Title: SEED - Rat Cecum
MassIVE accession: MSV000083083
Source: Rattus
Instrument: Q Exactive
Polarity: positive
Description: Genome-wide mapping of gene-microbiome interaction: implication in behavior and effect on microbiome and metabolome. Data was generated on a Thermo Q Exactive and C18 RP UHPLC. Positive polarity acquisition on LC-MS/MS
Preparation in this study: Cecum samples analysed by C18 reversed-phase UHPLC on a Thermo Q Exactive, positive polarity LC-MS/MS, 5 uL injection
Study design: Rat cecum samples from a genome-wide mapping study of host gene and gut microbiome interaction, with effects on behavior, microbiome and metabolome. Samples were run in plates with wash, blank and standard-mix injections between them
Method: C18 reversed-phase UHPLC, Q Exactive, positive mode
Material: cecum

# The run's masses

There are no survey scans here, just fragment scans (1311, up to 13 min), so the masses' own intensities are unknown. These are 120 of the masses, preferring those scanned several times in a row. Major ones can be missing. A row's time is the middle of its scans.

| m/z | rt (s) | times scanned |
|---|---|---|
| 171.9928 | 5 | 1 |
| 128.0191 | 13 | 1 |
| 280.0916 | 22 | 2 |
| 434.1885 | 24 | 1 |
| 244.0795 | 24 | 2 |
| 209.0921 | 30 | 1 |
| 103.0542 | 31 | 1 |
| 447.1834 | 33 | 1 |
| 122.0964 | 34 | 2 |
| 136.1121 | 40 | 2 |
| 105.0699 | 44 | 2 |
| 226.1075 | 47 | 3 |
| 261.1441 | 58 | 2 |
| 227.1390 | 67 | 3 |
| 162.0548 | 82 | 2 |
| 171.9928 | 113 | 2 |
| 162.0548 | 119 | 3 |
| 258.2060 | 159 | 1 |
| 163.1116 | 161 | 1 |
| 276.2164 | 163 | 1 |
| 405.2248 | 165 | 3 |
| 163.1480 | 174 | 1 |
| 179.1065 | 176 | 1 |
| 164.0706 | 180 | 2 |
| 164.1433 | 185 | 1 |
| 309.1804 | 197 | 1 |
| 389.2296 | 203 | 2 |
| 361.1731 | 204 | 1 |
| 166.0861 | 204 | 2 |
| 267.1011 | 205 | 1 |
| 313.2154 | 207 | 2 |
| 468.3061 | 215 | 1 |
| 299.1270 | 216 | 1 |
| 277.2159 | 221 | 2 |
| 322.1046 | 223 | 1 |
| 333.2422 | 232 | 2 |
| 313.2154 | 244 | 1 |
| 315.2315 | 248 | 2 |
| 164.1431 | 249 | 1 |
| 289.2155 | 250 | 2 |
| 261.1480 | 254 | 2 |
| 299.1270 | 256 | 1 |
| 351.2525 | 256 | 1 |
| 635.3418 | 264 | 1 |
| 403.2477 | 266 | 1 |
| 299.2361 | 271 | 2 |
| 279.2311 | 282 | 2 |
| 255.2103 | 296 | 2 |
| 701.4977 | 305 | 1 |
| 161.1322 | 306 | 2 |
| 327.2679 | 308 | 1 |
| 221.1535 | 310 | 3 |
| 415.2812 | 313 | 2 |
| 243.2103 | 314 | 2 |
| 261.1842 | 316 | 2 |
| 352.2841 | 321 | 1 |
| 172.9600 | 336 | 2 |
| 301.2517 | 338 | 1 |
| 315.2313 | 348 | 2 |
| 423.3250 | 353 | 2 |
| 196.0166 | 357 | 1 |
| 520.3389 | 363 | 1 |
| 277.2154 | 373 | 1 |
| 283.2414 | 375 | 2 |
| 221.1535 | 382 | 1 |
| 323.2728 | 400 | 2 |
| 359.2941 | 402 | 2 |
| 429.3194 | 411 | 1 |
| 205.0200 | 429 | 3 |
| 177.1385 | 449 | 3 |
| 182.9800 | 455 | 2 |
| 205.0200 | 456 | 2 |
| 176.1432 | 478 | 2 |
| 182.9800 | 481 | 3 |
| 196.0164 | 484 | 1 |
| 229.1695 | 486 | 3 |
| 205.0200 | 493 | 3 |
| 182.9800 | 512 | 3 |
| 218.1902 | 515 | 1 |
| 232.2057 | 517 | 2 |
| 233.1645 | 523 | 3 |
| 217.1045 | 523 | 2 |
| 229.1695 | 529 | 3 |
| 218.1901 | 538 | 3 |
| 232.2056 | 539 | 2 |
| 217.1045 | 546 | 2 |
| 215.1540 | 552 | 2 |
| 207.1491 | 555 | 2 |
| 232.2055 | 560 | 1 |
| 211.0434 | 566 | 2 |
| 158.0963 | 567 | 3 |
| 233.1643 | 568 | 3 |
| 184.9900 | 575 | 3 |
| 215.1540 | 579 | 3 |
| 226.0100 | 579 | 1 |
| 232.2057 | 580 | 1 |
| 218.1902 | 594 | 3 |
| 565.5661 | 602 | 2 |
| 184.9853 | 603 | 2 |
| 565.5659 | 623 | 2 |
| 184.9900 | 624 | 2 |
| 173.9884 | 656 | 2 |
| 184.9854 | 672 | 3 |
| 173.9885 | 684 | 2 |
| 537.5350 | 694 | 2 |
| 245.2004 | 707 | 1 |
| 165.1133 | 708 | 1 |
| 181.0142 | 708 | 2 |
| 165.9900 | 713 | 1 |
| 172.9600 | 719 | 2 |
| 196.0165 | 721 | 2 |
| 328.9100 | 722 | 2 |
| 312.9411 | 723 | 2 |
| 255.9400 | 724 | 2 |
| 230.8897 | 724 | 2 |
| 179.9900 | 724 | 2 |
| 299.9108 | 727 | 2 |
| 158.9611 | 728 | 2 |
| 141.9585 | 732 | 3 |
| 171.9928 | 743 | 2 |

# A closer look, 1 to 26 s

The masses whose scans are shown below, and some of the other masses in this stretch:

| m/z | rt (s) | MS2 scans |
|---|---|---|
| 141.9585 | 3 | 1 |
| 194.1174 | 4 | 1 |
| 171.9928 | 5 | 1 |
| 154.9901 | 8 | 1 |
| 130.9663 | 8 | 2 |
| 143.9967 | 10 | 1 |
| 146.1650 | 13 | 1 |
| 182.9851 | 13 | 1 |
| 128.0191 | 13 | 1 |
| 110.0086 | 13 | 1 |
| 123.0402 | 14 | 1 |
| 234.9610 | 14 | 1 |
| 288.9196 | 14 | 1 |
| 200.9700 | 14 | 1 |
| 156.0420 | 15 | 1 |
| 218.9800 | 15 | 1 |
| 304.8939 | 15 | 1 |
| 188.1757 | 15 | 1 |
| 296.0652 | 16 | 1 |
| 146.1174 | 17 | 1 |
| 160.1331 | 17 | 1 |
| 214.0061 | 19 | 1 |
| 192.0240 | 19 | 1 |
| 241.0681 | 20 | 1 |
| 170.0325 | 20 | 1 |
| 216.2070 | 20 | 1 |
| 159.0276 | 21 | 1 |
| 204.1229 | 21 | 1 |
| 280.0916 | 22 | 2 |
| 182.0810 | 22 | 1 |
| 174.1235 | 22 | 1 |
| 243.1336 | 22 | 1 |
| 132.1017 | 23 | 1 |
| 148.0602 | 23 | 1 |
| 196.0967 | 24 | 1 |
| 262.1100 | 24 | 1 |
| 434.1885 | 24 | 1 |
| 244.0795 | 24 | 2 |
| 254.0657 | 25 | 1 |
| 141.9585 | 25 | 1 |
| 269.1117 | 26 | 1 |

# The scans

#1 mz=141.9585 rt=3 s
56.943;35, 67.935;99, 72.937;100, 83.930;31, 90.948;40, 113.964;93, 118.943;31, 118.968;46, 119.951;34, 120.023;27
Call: Likely inorganic or metal-containing ion. Estimated probability 0.80.

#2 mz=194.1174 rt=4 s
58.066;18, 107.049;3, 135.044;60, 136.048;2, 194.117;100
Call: Neutral losses: C3H9N to 135.044. Tentatively (4-carboxyphenyl)methyl-trimethylazanium, C[N+](C)(C)Cc1ccc(C(=O)O)cc1 (C11H16NO2, [M]+). Estimated probability 0.58.
Possible structures for C11H16NO2 [M]+ (probability):
(4-carboxyphenyl)methyl-trimethylazanium, C[N+](C)(C)Cc1ccc(C(=O)O)cc1 (58%)
(3-carboxyphenyl)methyl-trimethylazanium, C[N+](C)(C)Cc1cccc(C(=O)O)c1 (6%)
not listed (36%)

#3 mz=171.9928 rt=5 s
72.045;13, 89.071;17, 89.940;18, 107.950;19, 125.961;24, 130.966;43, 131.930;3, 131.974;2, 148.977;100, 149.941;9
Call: Likely inorganic or metal-containing ion. Estimated probability 0.80.

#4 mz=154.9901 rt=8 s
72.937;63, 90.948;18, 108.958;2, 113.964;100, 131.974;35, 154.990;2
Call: Likely inorganic or metal-containing ion. Estimated probability 0.80.

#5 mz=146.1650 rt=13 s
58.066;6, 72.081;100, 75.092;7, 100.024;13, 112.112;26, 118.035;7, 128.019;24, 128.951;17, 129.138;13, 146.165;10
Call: Best structure, with high confidence: spermidine, NCCCCNCCCN (C7H19N3, [M+H]+). Estimated probability 0.93. Class: Organonitrogen compounds.
Possible structures for C7H19N3 [M+H]+ (probability):
spermidine, NCCCCNCCCN (93%)
not listed (7%)

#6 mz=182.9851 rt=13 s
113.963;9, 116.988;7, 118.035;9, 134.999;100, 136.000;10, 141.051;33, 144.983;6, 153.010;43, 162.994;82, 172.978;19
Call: Likely inorganic or metal-containing ion. This scan alone may not settle the call. Estimated probability 0.78.

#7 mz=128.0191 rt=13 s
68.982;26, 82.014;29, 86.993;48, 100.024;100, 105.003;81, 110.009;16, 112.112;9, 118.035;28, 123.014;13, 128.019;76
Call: Likely magnesium adduct ion: MgC3H6NO3+. Estimated probability 0.73.

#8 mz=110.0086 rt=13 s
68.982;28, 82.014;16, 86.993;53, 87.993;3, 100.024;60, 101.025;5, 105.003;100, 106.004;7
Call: Likely magnesium adduct ion: MgC3H4NO2+. Estimated probability 0.96.

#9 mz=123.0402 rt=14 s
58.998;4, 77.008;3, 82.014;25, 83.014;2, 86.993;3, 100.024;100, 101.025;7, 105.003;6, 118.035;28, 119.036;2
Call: Likely magnesium adduct ion: MgC4H7N2O+. Estimated probability 0.89.

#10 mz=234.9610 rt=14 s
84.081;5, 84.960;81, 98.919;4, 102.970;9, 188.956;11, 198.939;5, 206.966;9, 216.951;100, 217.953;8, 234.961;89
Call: Likely inorganic or metal-containing ion. Estimated probability 0.80.

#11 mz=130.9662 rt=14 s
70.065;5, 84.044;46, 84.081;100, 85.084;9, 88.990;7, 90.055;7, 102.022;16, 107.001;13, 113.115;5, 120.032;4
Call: Likely iron adduct ion: FeC2H5NO2+. This scan alone may not settle the call. Estimated probability 0.95.

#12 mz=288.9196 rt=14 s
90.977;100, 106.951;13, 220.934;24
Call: Likely inorganic or metal-containing ion. Estimated probability 0.80.

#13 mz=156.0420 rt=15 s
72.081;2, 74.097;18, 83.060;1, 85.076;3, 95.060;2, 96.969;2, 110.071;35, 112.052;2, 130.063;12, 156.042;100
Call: Likely inorganic or metal-containing ion. This scan alone may not settle the call. Estimated probability 0.78.

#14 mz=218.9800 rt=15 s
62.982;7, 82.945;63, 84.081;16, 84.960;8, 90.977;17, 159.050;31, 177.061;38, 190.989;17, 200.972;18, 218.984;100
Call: Likely inorganic or metal-containing ion. This scan alone may not settle the call. Estimated probability 0.78.

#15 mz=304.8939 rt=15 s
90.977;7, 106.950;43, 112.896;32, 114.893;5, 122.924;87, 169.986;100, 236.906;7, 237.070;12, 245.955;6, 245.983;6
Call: Likely inorganic or metal-containing ion. Estimated probability 0.80.

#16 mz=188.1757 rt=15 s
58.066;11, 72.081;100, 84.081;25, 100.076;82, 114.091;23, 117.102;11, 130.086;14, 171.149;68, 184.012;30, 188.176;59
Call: C9H21N3O, seen as [M+H]+. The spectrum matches N1-Acetylspermidine, CC(=O)NCCCNCCCCN (MSI level 2).

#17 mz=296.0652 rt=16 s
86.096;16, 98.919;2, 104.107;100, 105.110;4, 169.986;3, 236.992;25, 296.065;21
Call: Best structure, with high confidence: Glycero-3-phosphocholine, C[N+](C)(C)CCOP(=O)([O-])OCC(O)CO (C8H20NO6P, [M+K]+). Estimated probability 0.95.
Possible structures for C8H20NO6P [M+K]+ (probability):
Glycero-3-phosphocholine, C[N+](C)(C)CCOP(=O)([O-])OCC(O)CO (95%)
not listed (5%)

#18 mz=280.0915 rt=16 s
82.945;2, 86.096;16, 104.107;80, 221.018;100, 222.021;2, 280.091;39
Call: Best structure, with high confidence: Glycero-3-phosphocholine, C[N+](C)(C)CCOP(=O)([O-])OCC(O)CO (C8H20NO6P, [M+Na]+). Estimated probability 0.98.
Possible structures for C8H20NO6P [M+Na]+ (probability):
Glycero-3-phosphocholine, C[N+](C)(C)CCOP(=O)([O-])OCC(O)CO (98%)
not listed (2%)

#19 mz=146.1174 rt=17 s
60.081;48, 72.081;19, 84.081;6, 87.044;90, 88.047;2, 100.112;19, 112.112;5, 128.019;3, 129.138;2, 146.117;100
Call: Ion formula C7H16NO2+; adduct and structure open. Estimated probability 1.00.

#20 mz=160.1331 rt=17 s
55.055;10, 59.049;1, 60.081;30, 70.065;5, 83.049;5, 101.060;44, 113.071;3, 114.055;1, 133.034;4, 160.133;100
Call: Ion formula C8H18NO2+; adduct and structure open. Estimated probability 1.00.

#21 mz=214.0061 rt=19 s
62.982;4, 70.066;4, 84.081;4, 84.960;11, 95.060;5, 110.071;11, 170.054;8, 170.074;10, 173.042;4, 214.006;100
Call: No annotation.

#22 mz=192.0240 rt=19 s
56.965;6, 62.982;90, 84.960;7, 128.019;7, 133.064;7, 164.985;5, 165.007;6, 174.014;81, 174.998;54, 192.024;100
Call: Neutral losses: NH3 to 174.998, H2O to 174.014, C5H7NO3 to 62.982.

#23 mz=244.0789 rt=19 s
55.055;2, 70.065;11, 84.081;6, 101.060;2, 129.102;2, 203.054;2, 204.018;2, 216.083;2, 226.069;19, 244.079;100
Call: Neutral losses: H2O to 226.069. Best ion formula, uncertain: C8H15NNaO6+. Estimated probability 0.56.

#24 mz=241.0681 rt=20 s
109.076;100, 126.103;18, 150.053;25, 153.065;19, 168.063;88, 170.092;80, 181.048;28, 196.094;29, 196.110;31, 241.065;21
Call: Neutral losses: C2H4O2 to 181.048. Low-mass fragments fit 170.092 C7H12N3O2+, 109.076 C6H9N2+.

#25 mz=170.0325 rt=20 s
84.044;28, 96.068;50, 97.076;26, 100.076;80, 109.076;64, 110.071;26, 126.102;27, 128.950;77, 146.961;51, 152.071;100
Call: Likely inorganic or metal-containing ion. This scan alone may not settle the call. Estimated probability 0.78.

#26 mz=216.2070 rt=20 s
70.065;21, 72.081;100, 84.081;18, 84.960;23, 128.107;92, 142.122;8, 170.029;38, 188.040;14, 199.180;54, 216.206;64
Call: Ion C11H26N3O+, likely [M+H]+ of C11H25N3O; structure open. Estimated probability 0.96. Class: Carboximidic acids and derivatives.
Possible structures for C11H25N3O [M+H]+ (probability):
CCCC(=O)NCCCNCCCCN (in silico) (11%)
N-[3-(4-aminobutylamino)propyl]-2-methylpropanamide, CC(C)C(=O)NCCCNCCCCN (in silico) (4%)
not listed (85%)

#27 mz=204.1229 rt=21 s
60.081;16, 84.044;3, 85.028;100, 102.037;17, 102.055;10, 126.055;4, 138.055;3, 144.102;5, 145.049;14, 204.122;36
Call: Ion formula C9H18NO4+; adduct and structure open. Estimated probability 1.00.

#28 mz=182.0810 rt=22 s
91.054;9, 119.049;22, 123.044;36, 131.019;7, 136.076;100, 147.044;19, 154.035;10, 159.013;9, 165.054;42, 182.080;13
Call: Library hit: Tyrosine; C9H11NO3; [M+H]+; C(=O)(O)C(N)Cc1ccc(O)cc1. No standard was run, so an isomer is possible.

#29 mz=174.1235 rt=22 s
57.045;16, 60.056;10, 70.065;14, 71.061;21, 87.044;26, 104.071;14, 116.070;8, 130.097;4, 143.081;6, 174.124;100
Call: Ion C7H16N3O2+, likely [M+H]+ of C7H15N3O2; structure open. Estimated probability 0.93.
Possible structures for C7H15N3O2 [M+H]+ (probability):
CN=C(NC)NCCCC(=O)O (in silico) (21%)
not listed (79%)

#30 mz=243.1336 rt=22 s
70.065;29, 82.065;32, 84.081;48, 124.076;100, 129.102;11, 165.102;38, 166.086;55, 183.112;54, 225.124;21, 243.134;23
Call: Ion formula C11H19N2O4+; adduct and structure open. Estimated probability 0.98.

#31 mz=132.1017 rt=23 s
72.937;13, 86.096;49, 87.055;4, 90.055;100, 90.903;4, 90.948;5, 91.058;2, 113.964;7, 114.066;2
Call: Ion C6H14NO2+, likely [M+H]+ of C6H13NO2; structure open. Estimated probability 0.99. Class: Carboxylic acids and derivatives.
Possible structures for C6H13NO2 [M+H]+ (probability):
2-(propan-2-ylamino)propanoic acid, CC(C)NC(C)C(=O)O (26%)
Leucine, CC(C)CC(N)C(=O)O (7%)
not listed (67%)

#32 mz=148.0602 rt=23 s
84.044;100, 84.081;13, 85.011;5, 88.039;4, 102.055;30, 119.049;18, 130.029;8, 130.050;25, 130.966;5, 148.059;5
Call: Best structure, with high confidence: glutamic acid, NC(CCC(=O)O)C(=O)O (C5H9NO4, [M+H]+). Estimated probability 0.92.
Possible structures for C5H9NO4 [M+H]+ (probability):
glutamic acid, NC(CCC(=O)O)C(=O)O (92%)
not listed (8%)

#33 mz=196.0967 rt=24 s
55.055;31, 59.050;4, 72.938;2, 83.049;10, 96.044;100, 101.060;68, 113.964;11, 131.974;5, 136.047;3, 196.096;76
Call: Ion formula C10H14NO3+; adduct and structure open. Estimated probability 0.99.
Possible structures for C10H13NO3 [M+H]+ (probability):
5-(4-oxo-1-pyridinyl)pentanoic acid, O=C(O)CCCCn1ccc(=O)cc1 (14%)
O=C([O-])CCCC[n+]1cccc(O)c1 (in silico) (3%)
not listed (83%)

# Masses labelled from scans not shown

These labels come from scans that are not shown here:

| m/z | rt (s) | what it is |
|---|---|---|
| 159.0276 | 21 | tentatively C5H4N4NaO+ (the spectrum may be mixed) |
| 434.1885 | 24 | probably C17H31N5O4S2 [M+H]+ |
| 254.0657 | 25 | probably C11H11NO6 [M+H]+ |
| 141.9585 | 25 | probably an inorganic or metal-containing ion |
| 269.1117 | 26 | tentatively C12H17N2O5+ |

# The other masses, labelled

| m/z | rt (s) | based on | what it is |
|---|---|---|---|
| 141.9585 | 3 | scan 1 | probably an inorganic or metal-containing ion |
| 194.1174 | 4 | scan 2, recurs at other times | tentatively (4-carboxyphenyl)methyl-trimethylazanium, C11H16NO2 [M]+, usually a lab contaminant (perhaps background, or a peak's tail) |
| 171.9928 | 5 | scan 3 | probably an inorganic or metal-containing ion |
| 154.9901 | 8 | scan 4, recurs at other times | probably an inorganic or metal-containing ion (perhaps background, or a peak's tail) |
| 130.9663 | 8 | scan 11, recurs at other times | probably an iron adduct ion (perhaps background, or a peak's tail) |
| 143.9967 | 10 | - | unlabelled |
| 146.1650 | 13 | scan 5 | spermidine, C7H19N3 [M+H]+ |
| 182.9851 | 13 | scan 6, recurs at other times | probably an inorganic or metal-containing ion (perhaps background, or a peak's tail) |
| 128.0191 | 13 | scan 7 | probably a magnesium adduct ion |
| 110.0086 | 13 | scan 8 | probably a magnesium adduct ion |
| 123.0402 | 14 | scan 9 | probably a magnesium adduct ion |
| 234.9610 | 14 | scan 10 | probably an inorganic or metal-containing ion |
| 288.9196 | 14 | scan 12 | probably an inorganic or metal-containing ion |
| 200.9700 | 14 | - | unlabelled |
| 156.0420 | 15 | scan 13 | probably an inorganic or metal-containing ion |
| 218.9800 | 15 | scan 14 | probably an inorganic or metal-containing ion |
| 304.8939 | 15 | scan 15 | probably an inorganic or metal-containing ion |
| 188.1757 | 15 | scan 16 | putatively N1-Acetylspermidine, C9H21N3O [M+H]+ |
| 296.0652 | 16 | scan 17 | Glycero-3-phosphocholine, C8H20NO6P [M+K]+ |
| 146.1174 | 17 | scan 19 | C7H16NO2+ |
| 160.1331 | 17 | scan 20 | C8H18NO2+ |
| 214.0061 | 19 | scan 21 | unlabelled |
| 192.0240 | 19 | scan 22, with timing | probably [M+2Na-H]+ of the molecule that gives 148.0602 (glutamic acid) |
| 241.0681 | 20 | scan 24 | unlabelled |
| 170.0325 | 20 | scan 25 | probably an inorganic or metal-containing ion |
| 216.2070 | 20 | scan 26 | probably C11H25N3O [M+H]+ |
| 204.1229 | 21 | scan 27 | C9H18NO4+ |
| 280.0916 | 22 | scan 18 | Glycero-3-phosphocholine, C8H20NO6P [M+Na]+ |
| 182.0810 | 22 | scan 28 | putatively Tyrosine, C9H11NO3 [M+H]+ |
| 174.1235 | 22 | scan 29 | probably C7H15N3O2 [M+H]+ |
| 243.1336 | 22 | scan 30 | C11H19N2O4+ |
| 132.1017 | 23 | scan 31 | probably C6H13NO2 [M+H]+ |
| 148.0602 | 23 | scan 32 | glutamic acid, C5H9NO4 [M+H]+ |
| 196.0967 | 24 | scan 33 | C10H14NO3+ |
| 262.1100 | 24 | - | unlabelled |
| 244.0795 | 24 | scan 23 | tentatively C8H15NNaO6+ |

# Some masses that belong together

- At 23 s, 2 masses probably come from one molecule, glutamic acid (C5H9NO4): 148.0602 [M+H]+ and 192.0240 [M+2Na-H]+.